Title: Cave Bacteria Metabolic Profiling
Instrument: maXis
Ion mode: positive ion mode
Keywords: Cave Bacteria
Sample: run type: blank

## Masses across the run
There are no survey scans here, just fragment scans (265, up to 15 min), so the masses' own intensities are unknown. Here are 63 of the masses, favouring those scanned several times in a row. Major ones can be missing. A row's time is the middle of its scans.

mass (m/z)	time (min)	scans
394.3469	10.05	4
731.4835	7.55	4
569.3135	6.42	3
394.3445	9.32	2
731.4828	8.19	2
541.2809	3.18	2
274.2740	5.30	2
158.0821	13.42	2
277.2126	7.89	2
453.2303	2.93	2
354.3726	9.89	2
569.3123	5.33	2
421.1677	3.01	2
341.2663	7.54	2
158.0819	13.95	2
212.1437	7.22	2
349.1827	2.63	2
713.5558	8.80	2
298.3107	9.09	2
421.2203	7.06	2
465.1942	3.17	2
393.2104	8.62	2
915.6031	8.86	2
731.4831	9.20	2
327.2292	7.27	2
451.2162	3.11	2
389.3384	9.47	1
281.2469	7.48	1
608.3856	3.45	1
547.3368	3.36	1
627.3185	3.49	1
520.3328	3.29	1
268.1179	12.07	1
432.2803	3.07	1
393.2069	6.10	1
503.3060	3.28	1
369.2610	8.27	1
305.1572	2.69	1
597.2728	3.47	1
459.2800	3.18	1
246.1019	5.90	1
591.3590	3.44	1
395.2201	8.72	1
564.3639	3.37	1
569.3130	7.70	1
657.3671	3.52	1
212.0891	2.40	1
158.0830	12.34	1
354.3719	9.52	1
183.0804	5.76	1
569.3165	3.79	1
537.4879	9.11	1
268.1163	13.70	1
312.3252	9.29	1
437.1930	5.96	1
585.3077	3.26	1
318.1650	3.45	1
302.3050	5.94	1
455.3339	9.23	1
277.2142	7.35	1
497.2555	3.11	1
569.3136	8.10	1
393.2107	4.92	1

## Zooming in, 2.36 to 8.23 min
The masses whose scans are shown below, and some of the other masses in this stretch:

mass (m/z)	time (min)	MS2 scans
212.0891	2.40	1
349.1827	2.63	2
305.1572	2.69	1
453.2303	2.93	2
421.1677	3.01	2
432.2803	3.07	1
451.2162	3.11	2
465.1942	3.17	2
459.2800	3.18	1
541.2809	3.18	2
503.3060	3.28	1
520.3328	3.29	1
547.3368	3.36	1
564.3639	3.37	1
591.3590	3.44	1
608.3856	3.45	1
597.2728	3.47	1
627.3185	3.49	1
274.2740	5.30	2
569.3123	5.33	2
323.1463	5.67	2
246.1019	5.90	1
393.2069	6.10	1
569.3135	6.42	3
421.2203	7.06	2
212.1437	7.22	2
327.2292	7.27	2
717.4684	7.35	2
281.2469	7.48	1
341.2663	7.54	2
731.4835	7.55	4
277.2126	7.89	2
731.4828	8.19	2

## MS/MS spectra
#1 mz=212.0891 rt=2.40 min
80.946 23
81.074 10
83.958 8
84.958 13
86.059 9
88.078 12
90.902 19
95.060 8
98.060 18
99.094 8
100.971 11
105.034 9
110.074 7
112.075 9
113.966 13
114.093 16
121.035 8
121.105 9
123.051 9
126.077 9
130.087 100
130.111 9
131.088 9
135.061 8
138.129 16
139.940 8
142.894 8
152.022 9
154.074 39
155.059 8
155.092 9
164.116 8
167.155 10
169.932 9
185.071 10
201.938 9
By mass alone: 114.093 C6H12NO+, 86.059 C4H8NO+. No confident formula. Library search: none.

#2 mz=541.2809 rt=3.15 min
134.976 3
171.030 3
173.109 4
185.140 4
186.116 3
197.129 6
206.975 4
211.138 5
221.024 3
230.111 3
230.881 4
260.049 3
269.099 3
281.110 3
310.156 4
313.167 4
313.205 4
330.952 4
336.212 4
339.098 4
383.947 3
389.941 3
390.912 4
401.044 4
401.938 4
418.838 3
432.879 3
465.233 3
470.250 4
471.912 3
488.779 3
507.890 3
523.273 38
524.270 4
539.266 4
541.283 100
Losses from the precursor: H2O to 523.273. Formula candidates: C32H37N4O4+ 0.17. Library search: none.

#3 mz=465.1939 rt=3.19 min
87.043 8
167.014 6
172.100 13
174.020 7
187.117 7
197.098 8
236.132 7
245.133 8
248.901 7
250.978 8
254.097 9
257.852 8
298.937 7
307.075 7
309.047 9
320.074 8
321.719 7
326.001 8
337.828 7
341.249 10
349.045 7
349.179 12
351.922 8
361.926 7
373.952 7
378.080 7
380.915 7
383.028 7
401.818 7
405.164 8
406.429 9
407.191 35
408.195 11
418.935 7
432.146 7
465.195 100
By mass alone: 87.043 C4H7O2+. No confident formula. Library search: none.

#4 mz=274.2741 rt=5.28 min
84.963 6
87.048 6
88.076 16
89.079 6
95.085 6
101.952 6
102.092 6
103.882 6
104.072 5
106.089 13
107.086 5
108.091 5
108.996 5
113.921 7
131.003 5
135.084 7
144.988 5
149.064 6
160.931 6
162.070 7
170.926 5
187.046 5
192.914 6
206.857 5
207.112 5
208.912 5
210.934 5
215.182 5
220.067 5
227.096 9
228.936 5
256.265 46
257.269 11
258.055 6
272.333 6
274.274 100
Best ion formula, uncertain: C16H36NO2+.

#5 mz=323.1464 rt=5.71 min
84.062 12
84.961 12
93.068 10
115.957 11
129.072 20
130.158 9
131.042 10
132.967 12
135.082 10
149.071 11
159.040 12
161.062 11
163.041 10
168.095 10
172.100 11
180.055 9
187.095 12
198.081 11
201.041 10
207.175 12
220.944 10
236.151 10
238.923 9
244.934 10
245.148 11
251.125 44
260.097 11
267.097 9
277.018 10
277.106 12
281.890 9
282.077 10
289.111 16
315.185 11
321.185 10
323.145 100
Losses from the precursor: C2H6O to 277.106. By mass alone: 130.158 C8H20N+. No confident formula. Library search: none.

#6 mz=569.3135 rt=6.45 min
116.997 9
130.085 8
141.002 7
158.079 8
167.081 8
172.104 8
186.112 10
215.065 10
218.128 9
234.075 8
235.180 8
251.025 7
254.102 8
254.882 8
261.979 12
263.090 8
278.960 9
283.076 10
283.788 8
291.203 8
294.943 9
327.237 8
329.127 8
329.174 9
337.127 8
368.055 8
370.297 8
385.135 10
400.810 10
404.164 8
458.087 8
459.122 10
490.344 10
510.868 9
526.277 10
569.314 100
Best ion formula, uncertain: C26H50O11P+. A better scan would help confirm this.

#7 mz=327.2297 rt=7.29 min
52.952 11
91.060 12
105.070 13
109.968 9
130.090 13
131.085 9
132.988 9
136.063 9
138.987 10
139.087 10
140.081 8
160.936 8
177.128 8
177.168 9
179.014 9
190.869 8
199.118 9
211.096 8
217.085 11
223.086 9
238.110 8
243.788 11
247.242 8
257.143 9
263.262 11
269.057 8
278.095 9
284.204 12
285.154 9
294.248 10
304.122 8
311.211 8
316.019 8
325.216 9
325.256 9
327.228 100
Composition C20H32NaO2+; not identified further. Another ion of the same compound would help confirm this.

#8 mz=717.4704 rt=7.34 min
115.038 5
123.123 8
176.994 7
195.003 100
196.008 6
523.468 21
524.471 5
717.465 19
Best ion formula, uncertain: C36H71NaO10P+.
Peak assignments: 717.465 = C36H71NaO10P+ (precursor); 195.003 = C3H9NaO6P+

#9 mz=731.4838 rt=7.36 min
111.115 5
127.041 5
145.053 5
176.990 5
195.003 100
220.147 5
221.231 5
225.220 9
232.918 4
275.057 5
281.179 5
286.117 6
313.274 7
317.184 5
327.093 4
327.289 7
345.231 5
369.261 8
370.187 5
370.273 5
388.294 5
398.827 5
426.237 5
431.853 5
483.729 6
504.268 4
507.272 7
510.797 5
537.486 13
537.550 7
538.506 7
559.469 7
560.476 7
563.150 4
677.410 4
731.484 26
Best ion formula, uncertain: C37H73NaO10P+.
Peak assignments: 731.484 = C37H73NaO10P+ (precursor); 327.289 = C20H39O3+; 317.184 = C14H31NaO4P+; 313.274 = C19H37O3+; 225.220 = C15H29O+; 195.003 = C3H9NaO6P+; 127.041 = C6H7O3+

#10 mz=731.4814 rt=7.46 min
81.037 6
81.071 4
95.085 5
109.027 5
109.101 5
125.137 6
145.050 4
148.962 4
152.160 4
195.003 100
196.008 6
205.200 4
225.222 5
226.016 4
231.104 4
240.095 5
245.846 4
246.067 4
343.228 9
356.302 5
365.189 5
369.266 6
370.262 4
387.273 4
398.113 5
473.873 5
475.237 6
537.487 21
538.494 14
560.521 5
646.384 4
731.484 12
Best ion formula, uncertain: C37H73NaO10P+. Confidence 0.64.
Peak assignments: 731.484 = C37H73NaO10P+ (precursor); 231.104 = C14H15O3+; 225.222 = C15H29O+; 145.050 = C6H9O4+; 109.101 = C8H13+; 81.071 = C6H9+

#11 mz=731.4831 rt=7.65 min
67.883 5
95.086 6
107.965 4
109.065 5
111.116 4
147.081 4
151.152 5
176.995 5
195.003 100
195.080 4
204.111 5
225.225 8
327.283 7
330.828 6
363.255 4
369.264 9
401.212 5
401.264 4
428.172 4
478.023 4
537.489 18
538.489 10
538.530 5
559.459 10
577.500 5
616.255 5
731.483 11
Best ion formula, uncertain: C37H73NaO10P+.
Peak assignments: 731.483 = C37H73NaO10P+ (precursor); 147.081 = C10H11O+; 111.116 = C8H15+; 109.065 = C7H9O+; 95.086 = C7H11+

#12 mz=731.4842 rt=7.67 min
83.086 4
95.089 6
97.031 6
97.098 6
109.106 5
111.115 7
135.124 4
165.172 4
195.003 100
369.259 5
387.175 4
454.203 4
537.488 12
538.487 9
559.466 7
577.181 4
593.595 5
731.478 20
Best ion formula, uncertain: C37H73NaO10P+.
Peak assignments: 731.478 = C37H73NaO10P+ (precursor); 83.086 = C6H11+

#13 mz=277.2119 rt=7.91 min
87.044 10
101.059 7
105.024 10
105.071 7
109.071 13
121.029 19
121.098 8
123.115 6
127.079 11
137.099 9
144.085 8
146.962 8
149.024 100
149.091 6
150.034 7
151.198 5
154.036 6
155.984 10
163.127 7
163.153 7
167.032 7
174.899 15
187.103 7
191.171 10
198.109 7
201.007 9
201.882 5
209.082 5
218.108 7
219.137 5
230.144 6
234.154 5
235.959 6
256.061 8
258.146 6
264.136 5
By mass alone: 149.091 C5H13N2O3+, 87.044 C4H7O2+. No confident formula. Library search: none.

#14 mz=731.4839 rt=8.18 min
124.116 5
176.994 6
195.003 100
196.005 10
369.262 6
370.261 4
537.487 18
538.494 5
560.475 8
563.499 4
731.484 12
Best ion formula, uncertain: C37H73NaO10P+.
Peak assignments: 731.484 = C37H73NaO10P+ (precursor); 195.003 = C3H9NaO6P+

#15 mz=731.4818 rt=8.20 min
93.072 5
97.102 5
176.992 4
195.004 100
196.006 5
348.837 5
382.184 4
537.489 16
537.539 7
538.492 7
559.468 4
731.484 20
Best ion formula, uncertain: C37H73NaO10P+.
Peak assignments: 731.484 = C37H73NaO10P+ (precursor); 176.992 = C3H7NaO5P+; 97.102 = C7H13+

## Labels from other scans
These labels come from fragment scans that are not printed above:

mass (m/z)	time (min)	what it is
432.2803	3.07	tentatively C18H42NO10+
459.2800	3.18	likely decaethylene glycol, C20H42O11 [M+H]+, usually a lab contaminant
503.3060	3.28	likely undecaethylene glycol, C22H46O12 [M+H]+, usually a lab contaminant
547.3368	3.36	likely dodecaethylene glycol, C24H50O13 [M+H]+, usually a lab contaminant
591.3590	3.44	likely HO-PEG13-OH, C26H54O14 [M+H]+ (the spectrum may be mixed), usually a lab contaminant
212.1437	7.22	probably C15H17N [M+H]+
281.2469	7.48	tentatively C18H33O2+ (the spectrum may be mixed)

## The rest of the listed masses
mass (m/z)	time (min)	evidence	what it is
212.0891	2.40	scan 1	unknown
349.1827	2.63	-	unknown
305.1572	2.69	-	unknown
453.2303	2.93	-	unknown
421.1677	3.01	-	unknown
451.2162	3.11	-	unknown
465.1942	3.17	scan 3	unknown
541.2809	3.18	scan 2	unknown
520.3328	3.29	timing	probably [M+NH4]+ of the molecule that gives 503.3060 (likely undecaethylene glycol), usually a lab contaminant
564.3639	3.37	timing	probably [M+NH4]+ of the molecule that gives 547.3368 (likely dodecaethylene glycol), usually a lab contaminant
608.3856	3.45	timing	probably [M+NH4]+ of the molecule that gives 591.3590 (likely HO-PEG13-OH), usually a lab contaminant
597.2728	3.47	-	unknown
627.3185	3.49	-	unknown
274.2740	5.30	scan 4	tentatively C16H36NO2+
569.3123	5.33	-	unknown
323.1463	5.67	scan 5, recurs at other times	unknown (perhaps background, or a peak's tail)
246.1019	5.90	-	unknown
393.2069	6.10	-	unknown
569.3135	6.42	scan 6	tentatively C26H50O11P+
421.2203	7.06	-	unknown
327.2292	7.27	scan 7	probably C20H32NaO2+
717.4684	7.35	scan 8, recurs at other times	tentatively C36H71NaO10P+ (perhaps background, or a peak's tail)
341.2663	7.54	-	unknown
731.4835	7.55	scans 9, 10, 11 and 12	tentatively C37H73NaO10P+
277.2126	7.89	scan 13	unknown
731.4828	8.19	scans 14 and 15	tentatively C37H73NaO10P+

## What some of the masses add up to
- At 3.28 min, 2 masses probably come from one molecule, likely undecaethylene glycol (C22H46O12), usually a lab contaminant: 503.3060 [M+H]+ and 520.3328 [M+NH4]+.
- At 3.36 min, 2 masses probably come from one molecule, likely dodecaethylene glycol (C24H50O13), usually a lab contaminant: 547.3368 [M+H]+ and 564.3639 [M+NH4]+.
- At 3.44 min, 2 masses probably come from one molecule, likely HO-PEG13-OH (C26H54O14), usually a lab contaminant: 591.3590 [M+H]+ and 608.3856 [M+NH4]+.